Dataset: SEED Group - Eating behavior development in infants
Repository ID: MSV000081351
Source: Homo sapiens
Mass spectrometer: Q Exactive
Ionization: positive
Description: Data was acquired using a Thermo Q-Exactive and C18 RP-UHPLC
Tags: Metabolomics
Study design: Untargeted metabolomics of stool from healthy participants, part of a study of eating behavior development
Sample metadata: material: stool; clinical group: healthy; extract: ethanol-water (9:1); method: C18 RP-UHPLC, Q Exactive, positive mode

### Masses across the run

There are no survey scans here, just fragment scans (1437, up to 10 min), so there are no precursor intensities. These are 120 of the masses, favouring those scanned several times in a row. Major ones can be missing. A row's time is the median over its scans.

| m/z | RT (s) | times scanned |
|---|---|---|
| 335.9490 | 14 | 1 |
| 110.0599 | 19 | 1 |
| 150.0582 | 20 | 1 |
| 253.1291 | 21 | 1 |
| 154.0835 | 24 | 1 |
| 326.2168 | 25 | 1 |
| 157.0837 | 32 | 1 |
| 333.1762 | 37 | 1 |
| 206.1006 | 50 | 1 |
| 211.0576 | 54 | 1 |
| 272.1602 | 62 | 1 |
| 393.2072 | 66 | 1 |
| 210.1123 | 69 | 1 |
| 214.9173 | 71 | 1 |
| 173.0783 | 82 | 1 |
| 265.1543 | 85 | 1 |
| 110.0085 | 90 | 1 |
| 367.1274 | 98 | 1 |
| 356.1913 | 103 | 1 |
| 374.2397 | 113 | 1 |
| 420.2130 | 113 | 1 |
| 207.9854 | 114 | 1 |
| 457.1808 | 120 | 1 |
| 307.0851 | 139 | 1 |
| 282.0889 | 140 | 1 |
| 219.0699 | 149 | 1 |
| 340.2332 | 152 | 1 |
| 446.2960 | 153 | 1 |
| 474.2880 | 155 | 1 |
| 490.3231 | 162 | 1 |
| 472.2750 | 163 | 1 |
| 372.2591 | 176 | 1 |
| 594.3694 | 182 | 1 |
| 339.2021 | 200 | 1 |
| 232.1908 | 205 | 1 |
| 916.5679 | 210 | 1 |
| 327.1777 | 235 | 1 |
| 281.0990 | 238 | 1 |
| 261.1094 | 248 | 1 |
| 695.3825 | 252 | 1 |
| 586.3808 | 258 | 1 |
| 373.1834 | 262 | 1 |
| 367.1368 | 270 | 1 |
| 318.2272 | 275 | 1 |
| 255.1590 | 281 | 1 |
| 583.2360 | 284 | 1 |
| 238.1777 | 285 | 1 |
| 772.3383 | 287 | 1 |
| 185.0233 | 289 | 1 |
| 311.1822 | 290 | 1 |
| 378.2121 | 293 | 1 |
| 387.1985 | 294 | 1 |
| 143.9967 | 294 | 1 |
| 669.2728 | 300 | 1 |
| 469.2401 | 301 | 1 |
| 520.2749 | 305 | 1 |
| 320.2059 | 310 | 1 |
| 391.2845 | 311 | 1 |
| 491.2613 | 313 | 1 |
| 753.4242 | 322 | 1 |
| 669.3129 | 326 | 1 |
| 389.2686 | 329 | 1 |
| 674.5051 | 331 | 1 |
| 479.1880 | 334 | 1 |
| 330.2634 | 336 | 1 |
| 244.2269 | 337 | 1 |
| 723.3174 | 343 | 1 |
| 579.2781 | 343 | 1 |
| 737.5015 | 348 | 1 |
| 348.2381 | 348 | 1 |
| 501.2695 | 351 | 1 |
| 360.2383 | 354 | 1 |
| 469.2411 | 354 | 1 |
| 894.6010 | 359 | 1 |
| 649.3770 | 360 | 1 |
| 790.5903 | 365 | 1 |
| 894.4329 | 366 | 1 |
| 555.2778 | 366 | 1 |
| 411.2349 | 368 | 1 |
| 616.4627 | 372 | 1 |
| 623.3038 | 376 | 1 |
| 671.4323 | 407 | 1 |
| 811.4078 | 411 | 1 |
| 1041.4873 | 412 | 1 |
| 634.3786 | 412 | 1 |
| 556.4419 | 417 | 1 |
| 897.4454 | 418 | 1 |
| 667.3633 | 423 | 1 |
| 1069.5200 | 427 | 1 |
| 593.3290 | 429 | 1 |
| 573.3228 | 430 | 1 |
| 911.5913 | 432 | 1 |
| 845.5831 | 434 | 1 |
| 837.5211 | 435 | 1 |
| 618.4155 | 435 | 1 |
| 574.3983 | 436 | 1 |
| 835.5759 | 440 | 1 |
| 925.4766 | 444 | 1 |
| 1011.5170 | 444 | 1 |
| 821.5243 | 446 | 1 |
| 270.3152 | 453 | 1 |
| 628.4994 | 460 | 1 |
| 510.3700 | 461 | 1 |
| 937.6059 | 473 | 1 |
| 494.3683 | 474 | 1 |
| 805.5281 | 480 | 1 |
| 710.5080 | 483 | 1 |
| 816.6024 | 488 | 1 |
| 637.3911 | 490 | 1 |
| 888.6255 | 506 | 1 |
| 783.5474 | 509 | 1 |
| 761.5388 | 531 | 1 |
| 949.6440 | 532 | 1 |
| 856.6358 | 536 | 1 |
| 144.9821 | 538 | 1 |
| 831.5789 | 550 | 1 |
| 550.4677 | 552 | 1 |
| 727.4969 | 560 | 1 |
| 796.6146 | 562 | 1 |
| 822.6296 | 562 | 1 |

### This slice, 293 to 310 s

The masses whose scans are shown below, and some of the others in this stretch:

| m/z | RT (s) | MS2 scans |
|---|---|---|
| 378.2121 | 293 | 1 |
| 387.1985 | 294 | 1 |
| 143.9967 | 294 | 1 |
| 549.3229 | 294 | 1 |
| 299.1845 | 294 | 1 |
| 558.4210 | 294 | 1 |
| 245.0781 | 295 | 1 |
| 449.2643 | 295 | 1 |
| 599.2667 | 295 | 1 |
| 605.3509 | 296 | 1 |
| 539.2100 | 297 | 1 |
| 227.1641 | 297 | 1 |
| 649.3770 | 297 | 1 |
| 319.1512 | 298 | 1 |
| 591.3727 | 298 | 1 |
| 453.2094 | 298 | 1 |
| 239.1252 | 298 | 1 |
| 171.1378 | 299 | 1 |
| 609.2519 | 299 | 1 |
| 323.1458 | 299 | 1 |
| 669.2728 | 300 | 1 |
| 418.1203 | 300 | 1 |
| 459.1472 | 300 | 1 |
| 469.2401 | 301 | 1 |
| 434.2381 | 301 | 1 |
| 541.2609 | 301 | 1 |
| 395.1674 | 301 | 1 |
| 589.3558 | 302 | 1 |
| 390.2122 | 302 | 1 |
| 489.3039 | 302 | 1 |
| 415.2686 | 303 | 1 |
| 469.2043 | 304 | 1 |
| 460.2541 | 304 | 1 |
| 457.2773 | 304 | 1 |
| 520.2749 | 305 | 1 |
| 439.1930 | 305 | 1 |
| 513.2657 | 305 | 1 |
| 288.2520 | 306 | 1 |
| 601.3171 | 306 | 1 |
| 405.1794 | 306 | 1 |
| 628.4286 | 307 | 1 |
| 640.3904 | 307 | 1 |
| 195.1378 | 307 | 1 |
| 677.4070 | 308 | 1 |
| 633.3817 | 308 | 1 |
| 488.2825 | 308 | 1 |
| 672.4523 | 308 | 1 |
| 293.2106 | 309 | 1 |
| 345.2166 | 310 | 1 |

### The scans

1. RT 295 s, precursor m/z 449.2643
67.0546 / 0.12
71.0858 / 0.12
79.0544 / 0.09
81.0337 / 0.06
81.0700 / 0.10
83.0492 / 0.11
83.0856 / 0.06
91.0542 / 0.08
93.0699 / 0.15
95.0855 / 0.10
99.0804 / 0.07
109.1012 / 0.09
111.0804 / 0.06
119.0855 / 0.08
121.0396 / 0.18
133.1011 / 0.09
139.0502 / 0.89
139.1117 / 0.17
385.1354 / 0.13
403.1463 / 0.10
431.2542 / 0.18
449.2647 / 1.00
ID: Neutral losses: H2O to 431.2542. Ranked ion formulas (unconfirmed): C24H37N2O6+ 0.88. Top candidate: [M+H]+ of C24H36N2O6. Under C24H37N2O6+: assigned product ions: 431.2542 C24H35N2O5+, 139.1117 C9H15O+, 139.0502 C6H7N2O2+, 121.0396 C6H5N2O+, 119.0855 C9H11+, 111.0804 C7H11O+, 109.1012 C8H13+, 99.0804 C6H11O+, 95.0855 C7H11+, 93.0699 C7H9+, 91.0542 C7H7+, 83.0856 C6H11+, 83.0492 C5H7O+, 81.0700 C6H9+, 81.0337 C5H5O+, 79.0544 C6H7+, 71.0858 C5H11+, 67.0546 C5H7+.

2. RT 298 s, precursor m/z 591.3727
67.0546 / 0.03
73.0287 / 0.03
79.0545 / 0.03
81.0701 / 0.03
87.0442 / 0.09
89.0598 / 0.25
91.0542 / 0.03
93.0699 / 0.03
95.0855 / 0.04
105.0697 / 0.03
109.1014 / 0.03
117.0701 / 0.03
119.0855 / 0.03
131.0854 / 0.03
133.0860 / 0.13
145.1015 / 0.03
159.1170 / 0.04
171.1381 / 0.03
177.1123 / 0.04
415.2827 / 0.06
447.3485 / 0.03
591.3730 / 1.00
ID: Ion C28H56NaO11+, likely [M+Na]+ of C28H56O11; structure open. Another ion of the same compound would help confirm this. Estimated probability 0.78.
Peak assignments:
- 67.0546 C5H7+
- 73.0287 C3H5O2+
- 79.0545 C6H7+
- 81.0701 C6H9+
- 87.0442 C4H7O2+
- 89.0598 C4H9O2+
- 91.0542 C7H7+
- 93.0699 C7H9+
- 95.0855 C7H11+
- 105.0697 C8H9+
- 109.1014 C8H13+
- 117.0701 C9H9+
- 119.0855 C9H11+
- 131.0854 C10H11+
- 145.1015 C11H13+
- 159.1170 C12H15+
- 171.1381 C10H19O2+
- 177.1123 C8H17O4+
- 591.3730 C28H56NaO11+ precursor

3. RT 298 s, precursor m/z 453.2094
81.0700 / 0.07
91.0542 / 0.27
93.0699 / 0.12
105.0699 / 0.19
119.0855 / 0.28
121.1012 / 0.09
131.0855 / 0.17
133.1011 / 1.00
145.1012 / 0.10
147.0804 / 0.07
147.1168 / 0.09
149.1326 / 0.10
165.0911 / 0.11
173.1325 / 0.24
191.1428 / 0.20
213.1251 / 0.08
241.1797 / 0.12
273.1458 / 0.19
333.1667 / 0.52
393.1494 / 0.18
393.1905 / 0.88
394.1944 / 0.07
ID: Neutral losses: C6H12O6 to 273.1458. Small ions: 173.1325 C13H17+, 149.1326 C11H17+, 147.1168 C11H15+, 145.1012 C11H13+, 131.0855 C10H11+, 121.1012 C9H13+, 119.0855 C9H11+, 105.0699 C8H9+, 93.0699 C7H9+, 91.0542 C7H7+, 81.0700 C6H9+. Ranked ion formulas (unconfirmed): C21H34NaO9+ 0.29.

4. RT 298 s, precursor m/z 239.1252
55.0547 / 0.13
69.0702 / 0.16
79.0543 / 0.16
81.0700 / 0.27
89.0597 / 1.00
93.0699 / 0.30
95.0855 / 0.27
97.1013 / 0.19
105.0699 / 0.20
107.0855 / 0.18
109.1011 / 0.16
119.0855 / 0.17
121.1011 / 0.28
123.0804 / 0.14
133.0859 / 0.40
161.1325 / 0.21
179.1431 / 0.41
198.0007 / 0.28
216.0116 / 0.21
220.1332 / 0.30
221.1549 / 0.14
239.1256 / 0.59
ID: Ion C11H20NaO4+, likely [M+Na]+ of C11H20O4; structure open. Estimated probability 0.74.
Peak assignments:
- 55.0547 C4H7+ (loss of C7H13NaO4)
- 69.0702 C5H9+ (loss of C6H11NaO4)
- 79.0543 C6H7+
- 81.0700 C6H9+ (loss of C5H11NaO4)
- 89.0597 C4H9O2+ (loss of C7H11NaO2)
- 93.0699 C7H9+
- 95.0855 C7H11+ (loss of C4H9NaO4)
- 97.1013 C7H13+ (loss of C4H7NaO4)
- 105.0699 C8H9+
- 107.0855 C8H11+
- 109.1011 C8H13+ (loss of C3H7NaO4)
- 119.0855 C9H11+
- 121.1011 C9H13+
- 123.0804 C8H11O+
- 239.1256 C11H20NaO4+ precursor

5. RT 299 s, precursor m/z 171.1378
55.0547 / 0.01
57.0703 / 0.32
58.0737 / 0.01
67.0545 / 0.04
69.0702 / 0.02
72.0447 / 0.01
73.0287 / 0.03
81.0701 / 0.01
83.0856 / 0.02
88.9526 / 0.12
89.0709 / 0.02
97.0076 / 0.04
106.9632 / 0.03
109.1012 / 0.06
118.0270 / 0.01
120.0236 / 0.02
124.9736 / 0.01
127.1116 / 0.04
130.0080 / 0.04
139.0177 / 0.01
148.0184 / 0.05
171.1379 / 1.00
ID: Tentatively 2-hydroxyethyl octanoate, CCCCCCCC(=O)OCCO or a related isomer (C10H20O3, [M+H-H2O]+). Estimated probability 0.51.
Structure candidates for C10H20O3 [M+H-H2O]+, most likely first:
- 37% 2-hydroxyethyl octanoate, CCCCCCCC(=O)OCCO
- 63% something else
Peak assignments:
- 57.0703 C4H9+ (loss of C6H10O2)
- 67.0545 C5H7+ (loss of C5H12O2)
- 69.0702 C5H9+ (loss of C5H10O2)
- 73.0287 C3H5O2+ (loss of C7H14)
- 83.0856 C6H11+ (loss of C4H8O2)
- 109.1012 C8H13+ (loss of C2H6O2)
- 127.1116 C8H15O+ (loss of C2H4O)
- 171.1379 C10H19O2+ precursor

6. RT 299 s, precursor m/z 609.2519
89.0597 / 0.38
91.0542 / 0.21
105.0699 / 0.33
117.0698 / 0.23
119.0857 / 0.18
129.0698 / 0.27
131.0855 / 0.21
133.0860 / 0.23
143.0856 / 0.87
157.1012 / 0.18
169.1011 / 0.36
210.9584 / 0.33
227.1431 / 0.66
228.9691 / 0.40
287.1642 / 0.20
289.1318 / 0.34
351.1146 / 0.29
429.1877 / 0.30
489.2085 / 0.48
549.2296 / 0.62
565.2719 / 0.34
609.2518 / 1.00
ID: Ion C28H42NaO13+, likely [M+Na]+ of C28H42O13; structure open. Estimated probability 0.81.
Peak assignments:
- 89.0597 C4H9O2+
- 91.0542 C7H7+
- 105.0699 C8H9+
- 117.0698 C9H9+
- 119.0857 C9H11+
- 129.0698 C10H9+
- 131.0855 C10H11+
- 143.0856 C11H11+
- 157.1012 C12H13+
- 169.1011 C13H13+
- 227.1431 C16H19O+
- 287.1642 C18H23O3+
- 351.1146 C10H23O13+
- 429.1877 C22H30NaO7+ (loss of C6H12O6)
- 489.2085 C24H34NaO9+ (loss of C4H8O4)
- 549.2296 C26H38NaO11+ (loss of C2H4O2)
- 609.2518 C28H42NaO13+ precursor

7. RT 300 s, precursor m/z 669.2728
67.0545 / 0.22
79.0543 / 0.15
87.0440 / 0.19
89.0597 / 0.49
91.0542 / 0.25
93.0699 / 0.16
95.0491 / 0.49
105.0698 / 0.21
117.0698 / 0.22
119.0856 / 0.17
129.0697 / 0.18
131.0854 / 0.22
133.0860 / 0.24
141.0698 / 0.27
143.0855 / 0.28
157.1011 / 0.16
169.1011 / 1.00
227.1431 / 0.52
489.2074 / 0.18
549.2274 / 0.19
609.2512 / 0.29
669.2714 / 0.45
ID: Ion C30H46NaO15+, likely [M+Na]+ of C30H46O15; structure open. Another ion of the same compound would help confirm this. Estimated probability 0.73.
Peak assignments:
- 67.0545 C5H7+
- 79.0543 C6H7+
- 87.0440 C4H7O2+
- 89.0597 C4H9O2+
- 91.0542 C7H7+
- 93.0699 C7H9+
- 95.0491 C6H7O+
- 105.0698 C8H9+
- 117.0698 C9H9+
- 119.0856 C9H11+
- 129.0697 C10H9+
- 131.0854 C10H11+
- 141.0698 C11H9+
- 143.0855 C11H11+
- 157.1011 C12H13+
- 169.1011 C13H13+
- 227.1431 C16H19O+
- 489.2074 C24H34NaO9+ (loss of C6H12O6)
- 609.2512 C28H42NaO13+ (loss of C2H4O2)
- 669.2714 C30H46NaO15+ precursor

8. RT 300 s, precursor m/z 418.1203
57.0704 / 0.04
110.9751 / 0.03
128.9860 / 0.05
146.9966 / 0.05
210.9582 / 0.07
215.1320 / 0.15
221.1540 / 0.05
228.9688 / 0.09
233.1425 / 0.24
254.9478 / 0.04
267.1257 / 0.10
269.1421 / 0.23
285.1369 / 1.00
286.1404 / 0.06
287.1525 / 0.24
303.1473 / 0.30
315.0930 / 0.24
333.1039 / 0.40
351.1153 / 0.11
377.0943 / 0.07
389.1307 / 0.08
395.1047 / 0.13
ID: Likely metal adduct ion. Estimated probability 0.57.

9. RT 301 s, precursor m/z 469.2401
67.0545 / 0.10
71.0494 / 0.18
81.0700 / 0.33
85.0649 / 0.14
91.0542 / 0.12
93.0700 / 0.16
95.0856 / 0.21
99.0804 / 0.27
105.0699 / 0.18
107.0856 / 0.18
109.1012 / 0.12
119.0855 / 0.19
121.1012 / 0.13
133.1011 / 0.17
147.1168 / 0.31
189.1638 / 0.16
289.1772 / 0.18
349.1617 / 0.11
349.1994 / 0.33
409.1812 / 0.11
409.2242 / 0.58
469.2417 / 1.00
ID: Neutral losses: C6H12O6 to 289.1772. Small ions: 147.1168 C11H15+, 121.1012 C9H13+, 119.0855 C9H11+, 109.1012 C8H13+, 107.0856 C8H11+, 105.0699 C8H9+, 99.0804 C6H11O+, 95.0856 C7H11+, 93.0700 C7H9+, 91.0542 C7H7+, 85.0649 C5H9O+, 81.0700 C6H9+, 71.0494 C4H7O+, 67.0545 C5H7+.

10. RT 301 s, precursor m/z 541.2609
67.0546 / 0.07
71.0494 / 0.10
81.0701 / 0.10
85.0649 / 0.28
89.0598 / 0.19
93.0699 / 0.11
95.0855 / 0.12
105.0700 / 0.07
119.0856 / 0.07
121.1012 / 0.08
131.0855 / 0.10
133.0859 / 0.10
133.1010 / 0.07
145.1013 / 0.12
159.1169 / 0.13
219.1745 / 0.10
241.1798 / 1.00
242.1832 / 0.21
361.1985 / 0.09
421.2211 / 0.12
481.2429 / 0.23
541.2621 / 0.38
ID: Ion formula probably C27H41O11+. This scan alone may not settle the call. Estimated probability 0.72.
Peak assignments:
- 67.0546 C5H7+
- 71.0494 C4H7O+
- 81.0701 C6H9+
- 85.0649 C5H9O+
- 89.0598 C4H9O2+
- 93.0699 C7H9+
- 95.0855 C7H11+
- 105.0700 C8H9+
- 119.0856 C9H11+
- 121.1012 C9H13+
- 131.0855 C10H11+
- 145.1013 C11H13+
- 159.1169 C12H15+
- 219.1745 C15H23O+
- 241.1798 C14H25O3+
- 421.2211 C23H33O7+ (loss of C4H8O4)
- 481.2429 C25H37O9+ (loss of C2H4O2)
- 541.2621 C27H41O11+ precursor

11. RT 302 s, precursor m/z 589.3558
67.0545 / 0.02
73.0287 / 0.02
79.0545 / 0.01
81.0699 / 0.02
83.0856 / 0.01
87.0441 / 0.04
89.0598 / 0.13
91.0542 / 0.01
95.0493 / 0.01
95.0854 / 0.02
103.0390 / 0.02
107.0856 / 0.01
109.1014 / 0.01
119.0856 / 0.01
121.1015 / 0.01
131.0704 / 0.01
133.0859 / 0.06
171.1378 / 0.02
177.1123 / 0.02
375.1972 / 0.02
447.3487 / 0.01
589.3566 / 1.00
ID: Small ions: 171.1378 C10H19O2+, 131.0704 C6H11O3+, 121.1015 C9H13+, 119.0856 C9H11+, 109.1014 C8H13+, 107.0856 C8H11+, 103.0390 C4H7O3+, 95.0854 C7H11+, 95.0493 C6H7O+, 91.0542 C7H7+, 89.0598 C4H9O2+, 87.0441 C4H7O2+, 83.0856 C6H11+, 81.0699 C6H9+, 79.0545 C6H7+, 73.0287 C3H5O2+, 67.0545 C5H7+. Ranked ion formulas (unconfirmed): C30H53O11+ 0.20.

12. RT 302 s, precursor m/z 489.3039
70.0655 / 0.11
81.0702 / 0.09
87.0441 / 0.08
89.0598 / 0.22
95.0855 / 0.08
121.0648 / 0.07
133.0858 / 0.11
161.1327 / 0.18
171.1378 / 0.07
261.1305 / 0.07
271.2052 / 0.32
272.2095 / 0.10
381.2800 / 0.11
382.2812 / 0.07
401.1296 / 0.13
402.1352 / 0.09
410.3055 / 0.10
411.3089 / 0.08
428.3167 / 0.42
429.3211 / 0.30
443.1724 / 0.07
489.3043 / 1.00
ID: Small ions: 161.1327 C12H17+, 121.0648 C8H9O+, 95.0855 C7H11+, 89.0598 C4H9O2+, 87.0441 C4H7O2+, 81.0702 C6H9+, 70.0655 C4H8N+.

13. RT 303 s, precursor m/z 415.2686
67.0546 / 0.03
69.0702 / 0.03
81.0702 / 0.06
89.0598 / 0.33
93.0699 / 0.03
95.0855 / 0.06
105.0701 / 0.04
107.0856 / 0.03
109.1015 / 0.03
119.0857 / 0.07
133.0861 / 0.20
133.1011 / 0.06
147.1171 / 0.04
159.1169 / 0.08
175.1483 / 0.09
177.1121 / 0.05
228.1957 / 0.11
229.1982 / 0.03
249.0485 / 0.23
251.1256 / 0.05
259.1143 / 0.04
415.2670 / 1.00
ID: Small ions: 159.1169 C12H15+, 147.1171 C11H15+, 119.0857 C9H11+, 109.1015 C8H13+, 107.0856 C8H11+, 105.0701 C8H9+, 95.0855 C7H11+, 93.0699 C7H9+, 89.0598 C4H9O2+, 81.0702 C6H9+, 69.0702 C5H9+, 67.0546 C5H7+.

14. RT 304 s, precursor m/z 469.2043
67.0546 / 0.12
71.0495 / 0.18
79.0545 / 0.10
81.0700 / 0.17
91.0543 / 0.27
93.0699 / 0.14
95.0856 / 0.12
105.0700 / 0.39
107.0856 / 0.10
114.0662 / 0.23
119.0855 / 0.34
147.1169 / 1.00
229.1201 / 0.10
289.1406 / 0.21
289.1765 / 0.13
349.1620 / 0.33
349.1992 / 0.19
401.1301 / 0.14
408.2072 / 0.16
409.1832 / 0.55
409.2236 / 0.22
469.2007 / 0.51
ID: Neutral losses: C2H4O2 to 409.1832, C6H12O6 to 289.1406. Small ions: 147.1169 C11H15+, 119.0855 C9H11+, 114.0662 C4H8N3O+, 107.0856 C8H11+, 105.0700 C8H9+, 95.0856 C7H11+, 93.0699 C7H9+, 91.0543 C7H7+, 81.0700 C6H9+, 79.0545 C6H7+, 71.0495 C4H7O+, 67.0546 C5H7+.

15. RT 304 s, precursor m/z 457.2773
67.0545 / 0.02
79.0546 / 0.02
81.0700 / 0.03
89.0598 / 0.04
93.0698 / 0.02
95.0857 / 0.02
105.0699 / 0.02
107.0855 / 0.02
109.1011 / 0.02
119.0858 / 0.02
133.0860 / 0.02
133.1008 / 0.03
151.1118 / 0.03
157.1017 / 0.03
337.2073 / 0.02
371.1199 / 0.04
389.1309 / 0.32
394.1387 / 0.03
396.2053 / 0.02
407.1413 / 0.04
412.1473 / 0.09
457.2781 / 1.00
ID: Ion formula probably C22H42NaO8+. Another ion of the same compound would help confirm this.

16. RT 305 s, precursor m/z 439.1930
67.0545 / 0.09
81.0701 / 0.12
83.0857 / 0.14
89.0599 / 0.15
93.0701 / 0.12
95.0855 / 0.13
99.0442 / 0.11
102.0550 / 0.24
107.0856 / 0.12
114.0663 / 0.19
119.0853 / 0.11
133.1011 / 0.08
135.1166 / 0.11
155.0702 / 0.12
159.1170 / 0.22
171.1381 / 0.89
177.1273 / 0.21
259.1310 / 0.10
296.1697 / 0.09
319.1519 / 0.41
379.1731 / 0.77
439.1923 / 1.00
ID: Ion C20H32NaO9+, likely [M+Na]+ of C20H32O9; structure open. Estimated probability 0.91. Class: Carboxylic acids and derivatives. This scan alone may not settle the call.
Peak assignments:
- 67.0545 C5H7+
- 81.0701 C6H9+
- 83.0857 C6H11+
- 89.0599 C4H9O2+
- 93.0701 C7H9+
- 95.0855 C7H11+
- 99.0442 C5H7O2+
- 107.0856 C8H11+
- 119.0853 C9H11+
- 135.1166 C10H15+
- 155.0702 C8H11O3+
- 159.1170 C12H15+
- 171.1381 C10H19O2+
- 177.1273 C12H17O+
- 259.1310 C14H20NaO3+ (loss of C6H12O6)
- 319.1519 C16H24NaO5+ (loss of C4H8O4)
- 379.1731 C18H28NaO7+ (loss of C2H4O2)
- 439.1923 C20H32NaO9+ precursor

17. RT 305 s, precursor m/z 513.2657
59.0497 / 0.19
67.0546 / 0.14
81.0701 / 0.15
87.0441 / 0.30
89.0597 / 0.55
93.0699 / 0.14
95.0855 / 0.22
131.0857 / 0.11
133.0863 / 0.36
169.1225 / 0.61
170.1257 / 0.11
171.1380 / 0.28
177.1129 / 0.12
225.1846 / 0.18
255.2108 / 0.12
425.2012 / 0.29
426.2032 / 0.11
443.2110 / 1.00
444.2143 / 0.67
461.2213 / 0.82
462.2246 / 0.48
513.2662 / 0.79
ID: Ion formula probably C25H38N4NaO6+. This spectrum alone may not be enough to confirm it. Estimated probability 0.60.
Peak assignments:
- 59.0497 C3H7O+
- 67.0546 C5H7+
- 81.0701 C6H9+
- 87.0441 C4H7O2+
- 93.0699 C7H9+
- 95.0855 C7H11+
- 131.0857 C10H11+
- 169.1225 C10H17O2+
- 171.1380 C10H19O2+
- 225.1846 C14H25O2+
- 255.2108 C19H27+
- 444.2143 C23H30N3O6+
- 513.2662 C25H38N4NaO6+ precursor

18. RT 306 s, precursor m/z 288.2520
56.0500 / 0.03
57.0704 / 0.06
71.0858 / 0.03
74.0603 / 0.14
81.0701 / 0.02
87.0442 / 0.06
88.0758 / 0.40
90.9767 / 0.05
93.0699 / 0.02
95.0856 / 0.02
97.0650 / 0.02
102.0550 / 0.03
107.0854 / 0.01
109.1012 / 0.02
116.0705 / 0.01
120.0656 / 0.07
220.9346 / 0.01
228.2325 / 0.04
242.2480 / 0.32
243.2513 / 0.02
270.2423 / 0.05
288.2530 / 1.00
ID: Ion C16H34NO3+, likely [M+H]+ of C16H33NO3; structure open. Estimated probability 0.95. Class: Carboxylic acids and derivatives.
Structure candidates for C16H33NO3 [M+H]+, most likely first:
- 25% 2-[dodecyl(2-hydroxyethyl)amino]acetic acid, CCCCCCCCCCCCN(CCO)CC(=O)O
- 75% something else
Peak assignments:
- 56.0500 C3H6N+
- 57.0704 C4H9+
- 71.0858 C5H11+
- 74.0603 C3H8NO+
- 81.0701 C6H9+
- 87.0442 C4H7O2+
- 88.0758 C4H10NO+
- 93.0699 C7H9+
- 95.0856 C7H11+
- 97.0650 C6H9O+
- 102.0550 C4H8NO2+ (loss of C12H26O)
- 120.0656 C4H10NO3+ (loss of C12H24)
- 228.2325 C14H30NO+ (loss of C2H4O2)
- 242.2480 C15H32NO+ (loss of CH2O2)
- 270.2423 C16H32NO2+ (loss of H2O)
- 288.2530 C16H34NO3+ precursor

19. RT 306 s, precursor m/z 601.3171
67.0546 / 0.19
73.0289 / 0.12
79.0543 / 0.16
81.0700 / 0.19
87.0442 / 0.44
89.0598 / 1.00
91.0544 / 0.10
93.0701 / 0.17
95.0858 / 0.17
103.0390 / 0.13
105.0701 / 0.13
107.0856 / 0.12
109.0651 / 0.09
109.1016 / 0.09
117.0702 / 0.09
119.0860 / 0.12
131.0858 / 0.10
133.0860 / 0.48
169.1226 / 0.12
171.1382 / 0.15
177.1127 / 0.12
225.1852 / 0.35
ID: Ion formula probably C28H50NaO12+. Another ion of the same compound would help confirm this. Estimated probability 0.55.
Peak assignments:
- 67.0546 C5H7+
- 73.0289 C3H5O2+
- 79.0543 C6H7+
- 81.0700 C6H9+
- 87.0442 C4H7O2+
- 89.0598 C4H9O2+
- 91.0544 C7H7+
- 93.0701 C7H9+
- 95.0858 C7H11+
- 103.0390 C4H7O3+
- 105.0701 C8H9+
- 107.0856 C8H11+
- 109.0651 C7H9O+
- 109.1016 C8H13+
- 117.0702 C9H9+
- 119.0860 C9H11+
- 131.0858 C10H11+
- 169.1226 C10H17O2+
- 171.1382 C10H19O2+
- 177.1127 C8H17O4+
- 225.1852 C14H25O2+

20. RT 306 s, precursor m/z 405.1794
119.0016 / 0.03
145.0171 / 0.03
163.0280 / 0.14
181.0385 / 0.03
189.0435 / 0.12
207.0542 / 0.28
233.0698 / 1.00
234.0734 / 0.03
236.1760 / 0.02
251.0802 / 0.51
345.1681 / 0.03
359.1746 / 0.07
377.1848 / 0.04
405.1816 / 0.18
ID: Ranked ion formulas (unconfirmed): C16H29N4O6S+ 0.18.

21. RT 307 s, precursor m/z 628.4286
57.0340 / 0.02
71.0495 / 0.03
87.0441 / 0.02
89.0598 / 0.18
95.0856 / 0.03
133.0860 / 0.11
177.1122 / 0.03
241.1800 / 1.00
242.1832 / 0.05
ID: Ion C30H62NO12+, likely [M+NH4]+ of C30H58O12; structure open. Estimated probability 0.85.
Peak assignments:
- 89.0598 C4H9O2+
- 241.1800 C14H25O3+

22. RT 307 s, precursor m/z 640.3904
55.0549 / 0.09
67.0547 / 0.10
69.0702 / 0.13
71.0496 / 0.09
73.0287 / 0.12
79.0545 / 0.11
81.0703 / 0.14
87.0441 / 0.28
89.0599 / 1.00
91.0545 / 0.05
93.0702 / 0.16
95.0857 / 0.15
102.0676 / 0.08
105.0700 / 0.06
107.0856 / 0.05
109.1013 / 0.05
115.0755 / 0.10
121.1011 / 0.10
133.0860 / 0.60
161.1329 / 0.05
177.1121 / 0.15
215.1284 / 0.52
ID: Ranked ion formulas (unconfirmed): C30H58NO13+ 0.75. Top candidate: [M+NH4]+ of C30H54O13. Under C30H58NO13+: peaks explained: 215.1284 C11H19O4+, 177.1121 C8H17O4+, 161.1329 C12H17+, 121.1011 C9H13+, 115.0755 C6H11O2+, 109.1013 C8H13+, 107.0856 C8H11+, 105.0700 C8H9+, 95.0857 C7H11+, 93.0702 C7H9+, 91.0545 C7H7+, 89.0599 C4H9O2+, 87.0441 C4H7O2+, 81.0703 C6H9+, 79.0545 C6H7+, 73.0287 C3H5O2+, 71.0496 C4H7O+, 69.0702 C5H9+, 67.0547 C5H7+, 55.0549 C4H7+.

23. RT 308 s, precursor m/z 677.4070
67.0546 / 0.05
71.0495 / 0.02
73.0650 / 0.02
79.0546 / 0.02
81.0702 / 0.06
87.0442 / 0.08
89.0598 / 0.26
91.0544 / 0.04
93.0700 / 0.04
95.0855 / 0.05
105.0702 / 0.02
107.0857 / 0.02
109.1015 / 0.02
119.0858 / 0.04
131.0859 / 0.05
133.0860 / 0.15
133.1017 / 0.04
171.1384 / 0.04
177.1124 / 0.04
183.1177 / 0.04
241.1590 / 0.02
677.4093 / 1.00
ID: Ion C32H62NaO13+, likely [M+Na]+ of C32H62O13; structure open. Another ion of the same compound would help confirm this. Estimated probability 0.74.
Peak assignments:
- 67.0546 C5H7+
- 71.0495 C4H7O+
- 73.0650 C4H9O+
- 79.0546 C6H7+
- 81.0702 C6H9+
- 87.0442 C4H7O2+
- 89.0598 C4H9O2+
- 91.0544 C7H7+
- 93.0700 C7H9+
- 95.0855 C7H11+
- 105.0702 C8H9+
- 107.0857 C8H11+
- 109.1015 C8H13+
- 119.0858 C9H11+
- 131.0859 C10H11+
- 171.1384 C10H19O2+
- 177.1124 C8H17O4+
- 183.1177 C14H15+
- 241.1590 C17H21O+
- 677.4093 C32H62NaO13+ precursor

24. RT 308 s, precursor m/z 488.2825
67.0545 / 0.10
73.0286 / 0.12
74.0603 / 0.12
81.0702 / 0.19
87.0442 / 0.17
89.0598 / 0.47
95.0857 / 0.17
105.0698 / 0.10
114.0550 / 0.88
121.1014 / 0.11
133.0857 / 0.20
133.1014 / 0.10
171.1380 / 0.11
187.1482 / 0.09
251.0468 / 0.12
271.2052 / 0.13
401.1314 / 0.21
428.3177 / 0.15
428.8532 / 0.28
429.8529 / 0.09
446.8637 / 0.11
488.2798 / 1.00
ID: Small ions: 171.1380 C10H19O2+, 121.1014 C9H13+, 114.0550 C5H8NO2+, 105.0698 C8H9+, 95.0857 C7H11+, 89.0598 C4H9O2+, 87.0442 C4H7O2+, 81.0702 C6H9+, 74.0603 C3H8NO+, 73.0286 C3H5O2+, 67.0545 C5H7+.

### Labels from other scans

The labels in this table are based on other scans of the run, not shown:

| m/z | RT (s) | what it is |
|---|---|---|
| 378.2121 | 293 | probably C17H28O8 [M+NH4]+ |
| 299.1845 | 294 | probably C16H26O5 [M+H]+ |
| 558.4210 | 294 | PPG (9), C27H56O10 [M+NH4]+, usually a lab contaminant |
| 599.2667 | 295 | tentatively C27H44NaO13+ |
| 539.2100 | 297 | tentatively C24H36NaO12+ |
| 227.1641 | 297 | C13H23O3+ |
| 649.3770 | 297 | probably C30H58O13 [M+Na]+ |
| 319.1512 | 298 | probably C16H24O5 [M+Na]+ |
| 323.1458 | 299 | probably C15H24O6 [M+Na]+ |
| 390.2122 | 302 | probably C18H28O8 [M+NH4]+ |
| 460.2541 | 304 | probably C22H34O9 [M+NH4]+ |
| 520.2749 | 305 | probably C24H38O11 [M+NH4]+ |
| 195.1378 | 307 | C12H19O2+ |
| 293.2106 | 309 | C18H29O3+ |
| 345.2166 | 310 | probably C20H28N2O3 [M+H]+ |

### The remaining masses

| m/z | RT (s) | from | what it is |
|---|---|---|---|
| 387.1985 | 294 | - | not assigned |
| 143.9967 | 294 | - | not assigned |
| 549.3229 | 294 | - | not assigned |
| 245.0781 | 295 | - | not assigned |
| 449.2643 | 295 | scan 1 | not assigned |
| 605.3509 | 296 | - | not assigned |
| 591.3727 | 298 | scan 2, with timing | probably C28H56O11 [M+Na]+, though it may just be [M+H-2H2O]+ of the molecule that gives 649.3770 (C30H58O13) |
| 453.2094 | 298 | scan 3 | not assigned |
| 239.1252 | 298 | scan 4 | probably C11H20O4 [M+Na]+ |
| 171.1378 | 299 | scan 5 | tentatively 2-hydroxyethyl octanoate or an isomer, C10H20O3 [M+H-H2O]+ |
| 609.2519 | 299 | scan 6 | probably C28H42O13 [M+Na]+ |
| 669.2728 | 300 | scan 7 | probably C30H46O15 [M+Na]+ |
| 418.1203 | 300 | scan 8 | probably a metal adduct ion |
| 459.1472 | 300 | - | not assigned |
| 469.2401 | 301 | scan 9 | not assigned |
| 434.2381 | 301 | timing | probably [M+NH4]+ of the molecule that gives 439.1930 (C20H32O9) |
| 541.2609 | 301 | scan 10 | tentatively C27H41O11+ |
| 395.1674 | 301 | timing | probably [M+Na]+ of the molecule that gives 390.2122 (C18H28O8) |
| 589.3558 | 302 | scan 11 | not assigned |
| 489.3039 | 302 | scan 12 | not assigned |
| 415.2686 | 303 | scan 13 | not assigned |
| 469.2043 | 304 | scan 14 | not assigned |
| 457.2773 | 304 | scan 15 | tentatively C22H42NaO8+ |
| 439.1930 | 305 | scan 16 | probably C20H32O9 [M+Na]+ |
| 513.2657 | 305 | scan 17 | tentatively C25H38N4NaO6+ |
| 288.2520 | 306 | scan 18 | probably C16H33NO3 [M+H]+ |
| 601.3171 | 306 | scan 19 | tentatively C28H50NaO12+ |
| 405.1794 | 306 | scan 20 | not assigned |
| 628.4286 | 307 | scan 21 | probably C30H58O12 [M+NH4]+ |
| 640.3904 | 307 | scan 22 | not assigned |
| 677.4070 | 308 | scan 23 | probably C32H62O13 [M+Na]+ |
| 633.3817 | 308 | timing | probably [M+Na]+ of the molecule that gives 628.4286 (C30H58O12) |
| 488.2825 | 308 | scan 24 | not assigned |
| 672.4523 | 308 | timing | probably [M+NH4]+ of the molecule that gives 677.4070 (C32H62O13) |

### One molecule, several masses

- At 302 s, 2 masses probably come from one molecule, C18H28O8: 390.2122 [M+NH4]+ and 395.1674 [M+Na]+.
- At 305 s, 2 masses probably come from one molecule, C20H32O9: 439.1930 [M+Na]+ and 434.2381 [M+NH4]+.
- At 307 s, 2 masses probably come from one molecule, C30H58O12: 628.4286 [M+NH4]+ and 633.3817 [M+Na]+.
- At 308 s, 2 masses probably come from one molecule, C32H62O13: 677.4070 [M+Na]+ and 672.4523 [M+NH4]+.